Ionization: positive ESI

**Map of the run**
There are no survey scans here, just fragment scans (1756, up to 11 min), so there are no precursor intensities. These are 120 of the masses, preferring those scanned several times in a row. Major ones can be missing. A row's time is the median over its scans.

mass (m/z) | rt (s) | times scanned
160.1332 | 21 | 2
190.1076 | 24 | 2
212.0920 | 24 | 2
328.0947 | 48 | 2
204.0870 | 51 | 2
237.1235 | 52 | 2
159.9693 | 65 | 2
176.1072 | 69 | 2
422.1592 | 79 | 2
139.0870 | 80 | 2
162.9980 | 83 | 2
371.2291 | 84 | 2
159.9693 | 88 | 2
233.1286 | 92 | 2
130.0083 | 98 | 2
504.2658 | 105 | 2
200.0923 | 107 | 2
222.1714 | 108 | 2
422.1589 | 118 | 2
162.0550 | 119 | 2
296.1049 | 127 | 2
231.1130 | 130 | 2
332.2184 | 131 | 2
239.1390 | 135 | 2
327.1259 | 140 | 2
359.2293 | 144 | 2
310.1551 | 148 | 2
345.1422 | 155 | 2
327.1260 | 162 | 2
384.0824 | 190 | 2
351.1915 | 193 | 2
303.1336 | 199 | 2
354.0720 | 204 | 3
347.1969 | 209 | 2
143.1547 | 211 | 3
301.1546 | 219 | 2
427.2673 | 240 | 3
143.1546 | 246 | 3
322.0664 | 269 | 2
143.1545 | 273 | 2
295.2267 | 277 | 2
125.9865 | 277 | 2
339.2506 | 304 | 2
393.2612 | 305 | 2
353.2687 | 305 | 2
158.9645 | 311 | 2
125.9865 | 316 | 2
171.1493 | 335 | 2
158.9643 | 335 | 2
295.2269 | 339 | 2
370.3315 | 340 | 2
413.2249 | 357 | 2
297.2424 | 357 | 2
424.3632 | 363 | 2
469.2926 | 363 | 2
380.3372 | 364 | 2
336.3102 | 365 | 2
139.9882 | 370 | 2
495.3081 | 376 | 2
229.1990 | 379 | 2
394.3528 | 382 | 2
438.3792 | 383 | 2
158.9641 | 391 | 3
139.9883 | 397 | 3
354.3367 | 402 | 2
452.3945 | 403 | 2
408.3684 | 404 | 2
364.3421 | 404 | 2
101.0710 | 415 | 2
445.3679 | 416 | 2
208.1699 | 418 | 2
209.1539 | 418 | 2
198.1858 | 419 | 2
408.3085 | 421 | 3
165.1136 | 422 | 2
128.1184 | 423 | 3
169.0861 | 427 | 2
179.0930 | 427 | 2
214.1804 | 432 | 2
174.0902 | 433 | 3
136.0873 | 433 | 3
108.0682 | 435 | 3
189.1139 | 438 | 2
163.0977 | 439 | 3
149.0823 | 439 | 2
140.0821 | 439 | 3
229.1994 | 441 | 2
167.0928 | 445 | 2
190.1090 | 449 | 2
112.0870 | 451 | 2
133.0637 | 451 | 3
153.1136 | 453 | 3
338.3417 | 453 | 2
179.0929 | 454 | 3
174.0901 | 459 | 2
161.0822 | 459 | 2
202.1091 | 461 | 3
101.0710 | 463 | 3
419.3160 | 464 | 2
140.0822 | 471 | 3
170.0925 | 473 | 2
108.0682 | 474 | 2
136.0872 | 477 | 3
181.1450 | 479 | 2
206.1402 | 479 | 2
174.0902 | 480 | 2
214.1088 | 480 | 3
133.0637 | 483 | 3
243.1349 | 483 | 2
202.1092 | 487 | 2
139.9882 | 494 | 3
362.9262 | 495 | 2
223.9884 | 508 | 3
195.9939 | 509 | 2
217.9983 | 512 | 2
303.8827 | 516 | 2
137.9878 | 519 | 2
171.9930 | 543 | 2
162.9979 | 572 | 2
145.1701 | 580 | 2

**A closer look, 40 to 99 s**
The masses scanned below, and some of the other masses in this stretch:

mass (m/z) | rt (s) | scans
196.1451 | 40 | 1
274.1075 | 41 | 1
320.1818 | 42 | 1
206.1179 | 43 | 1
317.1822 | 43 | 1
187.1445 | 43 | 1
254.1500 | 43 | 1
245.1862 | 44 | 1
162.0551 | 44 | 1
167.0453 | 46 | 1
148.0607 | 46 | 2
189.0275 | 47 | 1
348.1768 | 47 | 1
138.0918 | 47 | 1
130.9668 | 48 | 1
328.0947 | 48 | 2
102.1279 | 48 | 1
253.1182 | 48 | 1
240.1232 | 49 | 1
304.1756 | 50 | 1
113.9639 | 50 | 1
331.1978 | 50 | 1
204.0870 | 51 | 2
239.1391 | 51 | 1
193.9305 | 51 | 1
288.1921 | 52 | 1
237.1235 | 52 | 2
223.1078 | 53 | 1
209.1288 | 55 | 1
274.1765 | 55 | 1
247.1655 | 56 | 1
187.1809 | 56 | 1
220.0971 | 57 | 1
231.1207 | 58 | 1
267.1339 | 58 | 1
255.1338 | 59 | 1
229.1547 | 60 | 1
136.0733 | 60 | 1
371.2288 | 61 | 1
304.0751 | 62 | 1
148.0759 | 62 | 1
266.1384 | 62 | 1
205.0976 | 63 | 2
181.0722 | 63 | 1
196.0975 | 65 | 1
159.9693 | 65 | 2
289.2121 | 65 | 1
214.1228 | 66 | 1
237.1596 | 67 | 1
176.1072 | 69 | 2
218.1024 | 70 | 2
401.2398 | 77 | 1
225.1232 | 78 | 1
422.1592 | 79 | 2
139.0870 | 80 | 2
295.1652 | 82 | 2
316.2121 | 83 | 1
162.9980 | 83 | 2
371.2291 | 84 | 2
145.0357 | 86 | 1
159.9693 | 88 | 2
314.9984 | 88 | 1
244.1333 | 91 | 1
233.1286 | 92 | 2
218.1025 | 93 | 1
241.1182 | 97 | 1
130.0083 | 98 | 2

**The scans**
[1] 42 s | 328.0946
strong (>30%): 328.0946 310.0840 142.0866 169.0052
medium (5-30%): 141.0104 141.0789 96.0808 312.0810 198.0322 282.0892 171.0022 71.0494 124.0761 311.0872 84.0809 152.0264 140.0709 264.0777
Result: Ion C15H19ClNO5+, likely [M+H]+ of C15H18ClNO5; structure open. Likely class: Carboxylic acids and derivatives.
Annotated peaks: m/z 71.0494 C4H7O+; m/z 84.0809 C5H10N+; m/z 96.0808 C6H10N+; m/z 124.0761 C7H10NO+; m/z 140.0709 C7H10NO2+ loss of C8H9ClO3; m/z 141.0104 C7H6ClO+ loss of C8H13NO4; m/z 142.0866 C7H12NO2+ loss of C8H7ClO3; m/z 152.0264 C8H7ClN+ loss of C7H12O5; m/z 169.0052 C8H6ClO2+ loss of C7H13NO3; m/z 198.0322 C9H9ClNO2+ loss of C6H10O3; m/z 282.0892 C14H17ClNO3+ loss of CH2O2; m/z 310.0840 C15H17ClNO4+ loss of H2O; m/z 328.0946 precursor

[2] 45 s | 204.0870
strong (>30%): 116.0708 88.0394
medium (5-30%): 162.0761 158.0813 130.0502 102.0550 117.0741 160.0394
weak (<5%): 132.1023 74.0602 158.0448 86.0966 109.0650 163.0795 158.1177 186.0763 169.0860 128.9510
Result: Composition C8H14NO5+; not identified further. Likely class: Carboxylic acids and derivatives.
Annotated peaks: m/z 88.0394 C3H6NO2+ loss of C5H8O3; m/z 102.0550 C4H8NO2+ loss of C4H6O3; m/z 116.0708 C5H10NO2+ loss of C3H4O3; m/z 130.0502 C5H8NO3+ loss of C3H6O2; m/z 158.0813 C7H12NO3+ loss of CH2O2; m/z 162.0761 C6H12NO4+ loss of C2H2O

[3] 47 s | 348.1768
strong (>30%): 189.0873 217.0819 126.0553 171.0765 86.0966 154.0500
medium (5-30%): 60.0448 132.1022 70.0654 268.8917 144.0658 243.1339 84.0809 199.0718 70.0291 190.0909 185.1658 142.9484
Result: Ion C14H26N3O7+, likely [M+H]+ of C14H25N3O7; structure open.
Structure candidates for C14H25N3O7 [M+H]+, most likely first: Ser-Glu-Leu, CC(C)CC(NC(=O)C(CCC(=O)O)NC(=O)C(N)CO)C(=O)O: 0.24; Ser-Glu-Ile, CCC(C)C(NC(=O)C(CCC(=O)O)NC(=O)C(N)CO)C(=O)O: 0.07; none of these: 0.69
Annotated peaks: m/z 60.0448 C2H6NO+; m/z 70.0291 C3H4NO+; m/z 70.0654 C4H8N+; m/z 84.0809 C5H10N+; m/z 86.0966 C5H12N+; m/z 126.0553 C6H8NO2+; m/z 132.1022 C6H14NO2+; m/z 144.0658 C6H10NO3+; m/z 154.0500 C7H8NO3+ loss of C7H18N2O4; m/z 171.0765 C7H11N2O3+ loss of C7H15NO4; m/z 185.1658 C10H21N2O+ loss of C4H5NO6; m/z 189.0873 C7H13N2O4+ loss of C7H13NO3; m/z 199.0718 C8H11N2O4+ loss of C6H15NO3; m/z 217.0819 C8H13N2O5+ loss of C6H13NO2; m/z 243.1339 C11H19N2O4+ loss of C3H7NO3

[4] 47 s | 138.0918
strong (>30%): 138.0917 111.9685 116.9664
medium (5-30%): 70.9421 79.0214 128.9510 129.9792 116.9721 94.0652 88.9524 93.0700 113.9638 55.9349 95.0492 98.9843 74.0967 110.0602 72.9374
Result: Composition C8H12NO+; not identified further. A better scan would help confirm this. Much of the strong signal is not assigned to this ion.

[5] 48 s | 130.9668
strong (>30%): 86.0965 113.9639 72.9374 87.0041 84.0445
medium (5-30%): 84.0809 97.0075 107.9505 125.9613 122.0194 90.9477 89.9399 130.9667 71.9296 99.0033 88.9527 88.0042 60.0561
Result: Likely iron adduct ion: FeC2H5NO2+.

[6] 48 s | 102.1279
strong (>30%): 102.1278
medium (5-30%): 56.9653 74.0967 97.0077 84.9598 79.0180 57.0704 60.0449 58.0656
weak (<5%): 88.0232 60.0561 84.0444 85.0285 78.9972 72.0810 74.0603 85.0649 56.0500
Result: Ion C6H16N+, likely [M+H]+ of C6H15N; structure open.

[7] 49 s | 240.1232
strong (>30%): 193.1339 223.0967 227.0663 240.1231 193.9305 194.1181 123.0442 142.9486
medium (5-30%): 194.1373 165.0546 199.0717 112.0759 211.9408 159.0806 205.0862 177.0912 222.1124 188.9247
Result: Ion C12H18NO4+, likely [M+H]+ of C12H17NO4; structure open.

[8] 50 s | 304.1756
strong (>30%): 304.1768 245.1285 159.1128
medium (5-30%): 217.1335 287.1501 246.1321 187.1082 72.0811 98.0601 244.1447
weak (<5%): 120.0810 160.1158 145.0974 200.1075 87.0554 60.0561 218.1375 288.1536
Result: Ion C15H22N5O2+, likely [M+H]+ of C15H21N5O2; structure open.
Structure candidates for C15H21N5O2 [M+H]+, most likely first: N=C(N)NCCCC1NC(=O)C(Cc2ccccc2)NC1=O: 0.16; none of these: 0.84
Annotated peaks: m/z 72.0811 C4H10N+; m/z 98.0601 C5H8NO+; m/z 120.0810 C8H10N+ loss of C7H12N4O2; m/z 145.0974 C6H13N2O2+ loss of C9H9N3; m/z 159.1128 C7H15N2O2+ loss of C8H7N3; m/z 217.1335 C13H17N2O+ loss of C2H5N3O; m/z 244.1447 C14H18N3O+ loss of CH4N2O; m/z 245.1285 C14H17N2O2+ loss of CH5N3; m/z 287.1501 C15H19N4O2+ loss of NH3; m/z 304.1768 precursor

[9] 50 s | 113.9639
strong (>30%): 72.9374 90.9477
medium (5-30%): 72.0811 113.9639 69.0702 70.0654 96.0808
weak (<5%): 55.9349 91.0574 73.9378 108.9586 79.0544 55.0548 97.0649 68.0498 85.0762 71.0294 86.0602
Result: Likely iron adduct ion: FeC2H4NO+.

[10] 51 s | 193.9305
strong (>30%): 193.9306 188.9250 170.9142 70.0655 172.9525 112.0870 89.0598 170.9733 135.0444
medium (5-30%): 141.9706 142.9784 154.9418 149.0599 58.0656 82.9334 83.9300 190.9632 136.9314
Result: Reads as inorganic or metal-containing ion.

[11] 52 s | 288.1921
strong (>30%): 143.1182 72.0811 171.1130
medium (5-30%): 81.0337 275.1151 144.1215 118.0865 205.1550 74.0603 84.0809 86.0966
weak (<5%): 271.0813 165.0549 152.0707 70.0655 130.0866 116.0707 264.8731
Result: Tentatively Ala-Val-Val, CC(N)C(=O)NC(C(=O)NC(C(=O)O)C(C)C)C(C)C or a related isomer (C13H25N3O4, [M+H]+).
Annotated peaks: m/z 72.0811 C4H10N+; m/z 74.0603 C3H8NO+; m/z 81.0337 C5H5O+; m/z 84.0809 C5H10N+; m/z 86.0966 C5H12N+; m/z 118.0865 C5H12NO2+ loss of C8H14N2O2; m/z 143.1182 C7H15N2O+ loss of C6H11NO3; m/z 171.1130 C8H15N2O2+ loss of C5H11NO2; m/z 205.1550 C9H21N2O3+ loss of C4H5NO

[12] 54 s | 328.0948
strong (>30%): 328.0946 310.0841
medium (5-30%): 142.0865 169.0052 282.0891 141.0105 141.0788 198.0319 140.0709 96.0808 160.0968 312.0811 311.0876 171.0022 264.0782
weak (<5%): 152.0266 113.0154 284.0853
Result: Ion C15H19ClNO5+, likely [M+H]+ of C15H18ClNO5; structure open. Likely class: Carboxylic acids and derivatives.
Annotated peaks: m/z 96.0808 C6H10N+; m/z 113.0154 C6H6Cl+; m/z 140.0709 C7H10NO2+ loss of C8H9ClO3; m/z 141.0105 C7H6ClO+ loss of C8H13NO4; m/z 142.0865 C7H12NO2+ loss of C8H7ClO3; m/z 152.0266 C8H7ClN+ loss of C7H12O5; m/z 160.0968 C7H14NO3+ loss of C8H5ClO2; m/z 169.0052 C8H6ClO2+ loss of C7H13NO3; m/z 198.0319 C9H9ClNO2+ loss of C6H10O3; m/z 264.0782 C14H15ClNO2+ loss of CH2O2 + H2O; m/z 282.0891 C14H17ClNO3+ loss of CH2O2; m/z 310.0841 C15H17ClNO4+ loss of H2O; m/z 328.0946 precursor

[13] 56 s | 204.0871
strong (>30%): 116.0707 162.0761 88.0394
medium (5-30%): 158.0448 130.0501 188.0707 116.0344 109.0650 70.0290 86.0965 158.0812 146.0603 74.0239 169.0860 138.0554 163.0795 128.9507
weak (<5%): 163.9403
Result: Composition C8H14NO5+; not identified further. Likely class: Carboxylic acids and derivatives.
Annotated peaks: m/z 70.0290 C3H4NO+ loss of C5H10O4; m/z 74.0239 C2H4NO2+ loss of C6H10O3; m/z 86.0965 C5H12N+ loss of C3H2O5; m/z 88.0394 C3H6NO2+ loss of C5H8O3; m/z 109.0650 C7H9O+ loss of CH5NO4; m/z 116.0344 C4H6NO3+ loss of C4H8O2; m/z 116.0707 C5H10NO2+ loss of C3H4O3; m/z 130.0501 C5H8NO3+ loss of C3H6O2; m/z 138.0554 C7H8NO2+; m/z 158.0448 C6H8NO4+ loss of C2H6O; m/z 158.0812 C7H12NO3+ loss of CH2O2; m/z 162.0761 C6H12NO4+ loss of C2H2O

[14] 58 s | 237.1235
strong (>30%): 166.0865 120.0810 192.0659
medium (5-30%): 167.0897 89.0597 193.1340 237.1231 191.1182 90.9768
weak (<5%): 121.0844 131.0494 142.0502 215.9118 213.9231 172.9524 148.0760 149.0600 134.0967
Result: Composition C12H17N2O3+; not identified further. Likely class: Carboxylic acids and derivatives.
Structure candidates for C12H16N2O3 [M+H]+, most likely first: Ala-phe, CC(N)C(=O)NC(Cc1ccccc1)C(=O)O: 0.29; 2-(ethylcarbamoylamino)-3-phenylpropanoic acid, CCNC(=O)NC(Cc1ccccc1)C(=O)O: 0.08; beta-Ala-Phe, NCCC(=O)NC(Cc1ccccc1)C(=O)O: 0.03; none of these: 0.60
Annotated peaks: m/z 120.0810 C8H10N+ loss of C4H7NO3; m/z 166.0865 C9H12NO2+ loss of C3H5NO; m/z 191.1182 C11H15N2O+ loss of CH2O2; m/z 192.0659 C10H10NO3+ loss of C2H7N; m/z 193.1340 C11H17N2O+ loss of CO2; m/z 237.1231 precursor

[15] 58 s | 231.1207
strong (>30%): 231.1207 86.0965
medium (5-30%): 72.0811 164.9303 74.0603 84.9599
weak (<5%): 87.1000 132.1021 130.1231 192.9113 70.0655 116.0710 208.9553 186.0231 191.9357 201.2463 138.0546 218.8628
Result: Fragments with one fitting formula: 86.0965 C5H12N+, 74.0603 C3H8NO+, 72.0811 C4H10N+, 70.0655 C4H8N+. Formula: undetermined. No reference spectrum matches.

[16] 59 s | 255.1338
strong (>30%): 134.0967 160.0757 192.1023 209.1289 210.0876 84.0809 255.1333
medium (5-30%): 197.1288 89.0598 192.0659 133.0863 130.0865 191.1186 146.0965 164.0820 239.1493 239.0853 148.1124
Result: Composition C12H19N2O4+; not identified further.
Annotated peaks: m/z 84.0809 C5H10N+ loss of C7H9NO4; m/z 89.0598 C4H9O2+ loss of C8H10N2O2; m/z 130.0865 C6H12NO2+ loss of C6H7NO2; m/z 133.0863 C6H13O3+ loss of C6H6N2O; m/z 134.0967 C9H12N+ loss of C3H7NO4; m/z 146.0965 C10H12N+ loss of C2H7NO4; m/z 148.1124 C10H14N+ loss of C2H5NO4; m/z 160.0757 C10H10NO+; m/z 191.1186 C11H15N2O+ loss of CH2O2 + H2O; m/z 192.0659 C10H10NO3+; m/z 192.1023 C11H14NO2+ loss of CH5NO2; m/z 197.1288 C10H17N2O2+ loss of C2H2O2; m/z 209.1289 C11H17N2O2+ loss of CH2O2; m/z 255.1333 precursor

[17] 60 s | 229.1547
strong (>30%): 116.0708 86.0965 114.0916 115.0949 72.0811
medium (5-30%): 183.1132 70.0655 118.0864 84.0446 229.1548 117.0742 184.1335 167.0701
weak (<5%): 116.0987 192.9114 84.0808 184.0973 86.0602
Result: Ion C11H21N2O3+, likely [M+H]+ of C11H20N2O3; structure open. Likely class: Carboxylic acids and derivatives.
Structure candidates for C11H20N2O3 [M+H]+, most likely first: Leucylproline, CC(C)CC(N)C(=O)N1CCCC1C(=O)O: 0.14; H-Ile-Pro-OH, CCC(C)C(N)C(=O)N1CCCC1C(=O)O: 0.03; none of these: 0.83
Annotated peaks: m/z 70.0655 C4H8N+ loss of C7H13NO3; m/z 72.0811 C4H10N+ loss of C7H11NO3; m/z 84.0446 C4H6NO+ loss of C7H15NO2; m/z 86.0965 C5H12N+ loss of C6H9NO3; m/z 114.0916 C6H12NO+ loss of C5H9NO2; m/z 116.0708 C5H10NO2+ loss of C6H11NO; m/z 118.0864 C5H12NO2+ loss of C6H9NO; m/z 183.1132 C9H15N2O2+ loss of C2H6O; m/z 184.1335 C10H18NO2+ loss of CH3NO; m/z 229.1548 precursor

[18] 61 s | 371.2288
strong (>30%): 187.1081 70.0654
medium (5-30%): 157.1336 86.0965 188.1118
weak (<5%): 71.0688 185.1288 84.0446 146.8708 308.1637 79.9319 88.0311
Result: Ion C17H31N4O5+, likely [M+H]+ of C17H30N4O5; structure open. Likely class: Polypeptides.
Annotated peaks: m/z 70.0654 C4H8N+; m/z 86.0965 C5H12N+; m/z 157.1336 C8H17N2O+; m/z 187.1081 C8H15N2O3+ loss of C9H16N2O2

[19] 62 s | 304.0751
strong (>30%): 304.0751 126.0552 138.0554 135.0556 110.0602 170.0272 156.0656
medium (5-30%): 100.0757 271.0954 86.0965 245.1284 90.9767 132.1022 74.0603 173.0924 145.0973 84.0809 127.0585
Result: Ion C14H14N3O3S+, likely [M+H]+ of C14H13N3O3S; structure open.
Annotated peaks: m/z 74.0603 C3H8NO+; m/z 110.0602 C6H8NO+ loss of C8H6N2O2S; m/z 126.0552 C6H8NO2+ loss of C8H6N2OS; m/z 135.0556 C7H7N2O+ loss of C7H7NO2S; m/z 138.0554 C7H8NO2+ loss of C7H6N2OS; m/z 156.0656 C7H10NO3+ loss of C7H4N2S; m/z 170.0272 C7H8NO2S+ loss of C7H6N2O; m/z 271.0954 C14H13N3O3+•; m/z 304.0751 precursor

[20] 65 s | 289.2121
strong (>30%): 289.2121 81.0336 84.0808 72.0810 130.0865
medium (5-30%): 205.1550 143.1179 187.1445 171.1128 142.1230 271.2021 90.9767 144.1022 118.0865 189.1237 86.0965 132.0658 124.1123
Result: Ion C14H29N2O4+, likely [M+H]+ of C14H28N2O4; structure open.
Annotated peaks: m/z 72.0810 C4H10N+; m/z 81.0336 C5H5O+; m/z 84.0808 C5H10N+; m/z 86.0965 C5H12N+; m/z 118.0865 C5H12NO2+ loss of C9H17NO2; m/z 124.1123 C8H14N+ loss of C6H15NO4; m/z 130.0865 C6H12NO2+ loss of C8H17NO2; m/z 132.0658 C5H10NO3+ loss of C9H19NO; m/z 142.1230 C8H16NO+ loss of C6H13NO3; m/z 143.1179 C7H15N2O+ loss of C7H14O3; m/z 144.1022 C7H14NO2+ loss of C7H15NO2; m/z 171.1128 C8H15N2O2+ loss of C6H14O2; m/z 187.1445 C9H19N2O2+ loss of C5H10O2; m/z 189.1237 C8H17N2O3+ loss of C6H12O; m/z 205.1550 C9H21N2O3+ loss of C5H8O; m/z 271.2021 C14H27N2O3+ loss of H2O; m/z 289.2121 precursor

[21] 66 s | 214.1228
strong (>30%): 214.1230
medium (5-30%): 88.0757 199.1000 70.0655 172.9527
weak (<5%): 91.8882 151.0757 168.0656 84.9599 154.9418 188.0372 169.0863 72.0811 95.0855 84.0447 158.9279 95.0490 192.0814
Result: Composition C14H16NO+; not identified further.

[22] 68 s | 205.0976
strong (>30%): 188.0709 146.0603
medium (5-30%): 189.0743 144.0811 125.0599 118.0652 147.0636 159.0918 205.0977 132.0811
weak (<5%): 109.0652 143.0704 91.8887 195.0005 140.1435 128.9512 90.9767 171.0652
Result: Tentative: Tryptophan (C11H12N2O2, [M+H]+), C(c1c[nH]c2ccccc12)C(N)C(=O)O, or a close isomer. Could also be O=C(O)CNCc1c[nH]c2ccccc12. Belongs to Organoheterocyclic compounds > Indoles and derivatives.
Annotated peaks: m/z 118.0652 C8H8N+ loss of C3H5NO2; m/z 132.0811 C9H10N+ loss of C2H3NO2; m/z 144.0811 C10H10N+ loss of CH3NO2; m/z 146.0603 C9H8NO+ loss of C2H5NO; m/z 159.0918 C10H11N2+ loss of CH2O2; m/z 188.0709 C11H10NO2+ loss of NH3; m/z 205.0977 precursor

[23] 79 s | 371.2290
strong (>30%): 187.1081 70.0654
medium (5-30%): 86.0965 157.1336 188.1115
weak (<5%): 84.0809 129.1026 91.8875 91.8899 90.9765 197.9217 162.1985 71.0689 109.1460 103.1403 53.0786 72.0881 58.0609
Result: Ion C17H31N4O5+, likely [M+H]+ of C17H30N4O5; structure open. Likely class: Polypeptides.
Annotated peaks: m/z 70.0654 C4H8N+; m/z 84.0809 C5H10N+; m/z 86.0965 C5H12N+; m/z 157.1336 C8H17N2O+; m/z 187.1081 C8H15N2O3+ loss of C9H16N2O2

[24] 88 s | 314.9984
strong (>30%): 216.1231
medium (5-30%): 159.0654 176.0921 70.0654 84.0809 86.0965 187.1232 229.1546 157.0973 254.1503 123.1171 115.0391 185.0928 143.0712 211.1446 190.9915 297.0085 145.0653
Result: Fragments with one fitting formula: 86.0965 C5H12N+, 84.0809 C5H10N+, 70.0654 C4H8N+. Formula: undetermined. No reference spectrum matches.

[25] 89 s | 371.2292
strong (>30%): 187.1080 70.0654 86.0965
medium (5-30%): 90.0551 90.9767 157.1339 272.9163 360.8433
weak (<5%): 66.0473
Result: Ion C17H31N4O5+, likely [M+H]+ of C17H30N4O5; structure open. Likely class: Polypeptides.
Annotated peaks: m/z 70.0654 C4H8N+; m/z 86.0965 C5H12N+; m/z 90.0551 C3H8NO2+; m/z 157.1339 C8H17N2O+; m/z 187.1080 C8H15N2O3+ loss of C9H16N2O2

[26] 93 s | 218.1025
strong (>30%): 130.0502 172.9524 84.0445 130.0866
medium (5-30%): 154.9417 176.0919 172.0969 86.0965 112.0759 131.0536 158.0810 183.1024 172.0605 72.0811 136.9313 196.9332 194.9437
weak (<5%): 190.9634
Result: Ion C9H16NO5+, likely [M+H]+ of C9H15NO5; structure open. Likely class: Carboxylic acids and derivatives.
Structure candidates for C9H15NO5 [M+H]+, most likely first: 2-acetamido-5-ethoxy-5-oxopentanoic acid, CCOC(=O)CCC(NC(C)=O)C(=O)O: 0.13; 2-(butanoylamino)pentanedioic acid, CCCC(=O)NC(CCC(=O)O)C(=O)O: 0.06; 2-acetamidoheptanedioic acid, CC(=O)NC(CCCCC(=O)O)C(=O)O (in silico): 0.06; none of these: 0.75
Annotated peaks: m/z 72.0811 C4H10N+ loss of C5H6O5; m/z 84.0445 C4H6NO+ loss of C5H10O4; m/z 86.0965 C5H12N+ loss of C4H4O5; m/z 112.0759 C6H10NO+ loss of C3H6O4; m/z 130.0502 C5H8NO3+ loss of C4H8O2; m/z 130.0866 C6H12NO2+ loss of C3H4O3; m/z 158.0810 C7H12NO3+ loss of C2H4O2; m/z 172.0605 C7H10NO4+ loss of C2H6O; m/z 172.0969 C8H14NO3+ loss of CH2O2; m/z 176.0919 C7H14NO4+ loss of C2H2O

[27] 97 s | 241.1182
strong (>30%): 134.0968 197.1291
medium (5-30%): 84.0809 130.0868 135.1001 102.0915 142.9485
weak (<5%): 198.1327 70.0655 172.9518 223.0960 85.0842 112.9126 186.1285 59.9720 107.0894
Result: Ion C11H17N2O4+, likely [M+H]+ of C11H16N2O4; structure open. Likely class: Carboxylic acids and derivatives.
Structure candidates for C11H16N2O4 [M+H]+, most likely first: NC(CCCCn1cccc1C(=O)O)C(=O)O (in silico): 0.12; none of these: 0.88
Annotated peaks: m/z 84.0809 C5H10N+ loss of C6H7NO4; m/z 102.0915 C5H12NO+ loss of C6H5NO3; m/z 130.0868 C6H12NO2+ loss of C5H5NO2; m/z 134.0968 C9H12N+ loss of C2H5NO4; m/z 197.1291 C10H17N2O2+ loss of CO2

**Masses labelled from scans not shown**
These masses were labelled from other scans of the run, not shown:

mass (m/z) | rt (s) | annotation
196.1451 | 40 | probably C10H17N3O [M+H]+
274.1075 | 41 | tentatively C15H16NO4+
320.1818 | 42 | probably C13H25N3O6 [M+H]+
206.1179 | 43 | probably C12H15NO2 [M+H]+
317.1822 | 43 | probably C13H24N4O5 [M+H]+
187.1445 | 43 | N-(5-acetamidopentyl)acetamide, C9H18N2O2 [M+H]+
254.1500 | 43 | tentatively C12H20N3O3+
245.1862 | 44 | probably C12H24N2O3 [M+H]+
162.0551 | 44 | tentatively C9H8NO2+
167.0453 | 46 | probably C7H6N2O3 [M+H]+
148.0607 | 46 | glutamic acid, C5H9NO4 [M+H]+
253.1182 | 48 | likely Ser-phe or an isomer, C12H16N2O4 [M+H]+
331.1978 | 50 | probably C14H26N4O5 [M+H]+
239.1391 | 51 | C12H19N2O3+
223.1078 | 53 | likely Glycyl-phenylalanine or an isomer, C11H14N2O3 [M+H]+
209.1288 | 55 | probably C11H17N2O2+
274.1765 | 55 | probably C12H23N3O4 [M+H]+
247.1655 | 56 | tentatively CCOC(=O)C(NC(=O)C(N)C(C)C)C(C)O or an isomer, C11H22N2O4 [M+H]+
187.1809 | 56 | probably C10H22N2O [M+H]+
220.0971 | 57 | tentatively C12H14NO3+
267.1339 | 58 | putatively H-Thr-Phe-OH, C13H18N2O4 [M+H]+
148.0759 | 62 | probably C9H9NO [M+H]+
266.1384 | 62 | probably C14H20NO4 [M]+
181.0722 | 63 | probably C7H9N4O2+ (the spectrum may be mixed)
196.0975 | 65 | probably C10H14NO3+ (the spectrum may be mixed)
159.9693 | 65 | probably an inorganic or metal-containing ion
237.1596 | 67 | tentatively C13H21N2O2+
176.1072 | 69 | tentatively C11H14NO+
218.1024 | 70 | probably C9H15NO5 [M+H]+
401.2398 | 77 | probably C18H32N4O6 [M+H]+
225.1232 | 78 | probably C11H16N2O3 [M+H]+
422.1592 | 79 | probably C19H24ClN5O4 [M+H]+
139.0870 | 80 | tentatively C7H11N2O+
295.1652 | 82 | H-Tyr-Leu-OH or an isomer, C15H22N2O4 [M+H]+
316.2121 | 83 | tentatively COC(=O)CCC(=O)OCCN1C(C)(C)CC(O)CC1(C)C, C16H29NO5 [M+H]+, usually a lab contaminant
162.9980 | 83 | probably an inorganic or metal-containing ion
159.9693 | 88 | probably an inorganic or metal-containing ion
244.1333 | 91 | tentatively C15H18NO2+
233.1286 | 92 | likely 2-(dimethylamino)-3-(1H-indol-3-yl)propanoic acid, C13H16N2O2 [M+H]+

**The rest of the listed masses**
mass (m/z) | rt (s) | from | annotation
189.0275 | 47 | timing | probably [M+Na]+ of the molecule that gives 167.0453 (C7H6N2O3)
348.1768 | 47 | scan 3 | probably C14H25N3O7 [M+H]+
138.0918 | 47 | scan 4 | probably C8H12NO+ (the spectrum may be mixed)
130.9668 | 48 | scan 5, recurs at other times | probably an iron adduct ion (perhaps background, or a peak's tail)
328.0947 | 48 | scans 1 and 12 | probably C15H18ClNO5 [M+H]+
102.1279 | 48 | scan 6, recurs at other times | probably C6H15N [M+H]+ (perhaps background, or a peak's tail)
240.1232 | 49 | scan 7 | probably C12H17NO4 [M+H]+
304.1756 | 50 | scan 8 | probably C15H21N5O2 [M+H]+
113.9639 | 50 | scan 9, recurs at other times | probably an iron adduct ion (perhaps background, or a peak's tail)
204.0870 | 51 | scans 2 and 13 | C8H14NO5+
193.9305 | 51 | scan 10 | probably an inorganic or metal-containing ion
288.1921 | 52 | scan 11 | tentatively Ala-Val-Val or an isomer, C13H25N3O4 [M+H]+
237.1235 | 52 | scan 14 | C12H17N2O3+
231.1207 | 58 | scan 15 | not assigned
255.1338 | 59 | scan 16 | C12H19N2O4+
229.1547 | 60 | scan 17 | probably C11H20N2O3 [M+H]+
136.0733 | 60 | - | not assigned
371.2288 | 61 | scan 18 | probably C17H30N4O5 [M+H]+
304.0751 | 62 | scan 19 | probably C14H13N3O3S [M+H]+
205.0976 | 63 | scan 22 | tentatively Tryptophan or an isomer, C11H12N2O2 [M+H]+
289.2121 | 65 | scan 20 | probably C14H28N2O4 [M+H]+
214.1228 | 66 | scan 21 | probably C14H16NO+
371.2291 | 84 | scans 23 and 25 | probably C17H30N4O5 [M+H]+
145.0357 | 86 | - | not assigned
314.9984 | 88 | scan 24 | not assigned
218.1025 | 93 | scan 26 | probably C9H15NO5 [M+H]+
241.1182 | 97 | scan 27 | probably C11H16N2O4 [M+H]+
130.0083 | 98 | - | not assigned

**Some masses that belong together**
- At 46 s, 2 masses probably come from one molecule, C7H6N2O3: 167.0453 [M+H]+ and 189.0275 [M+Na]+.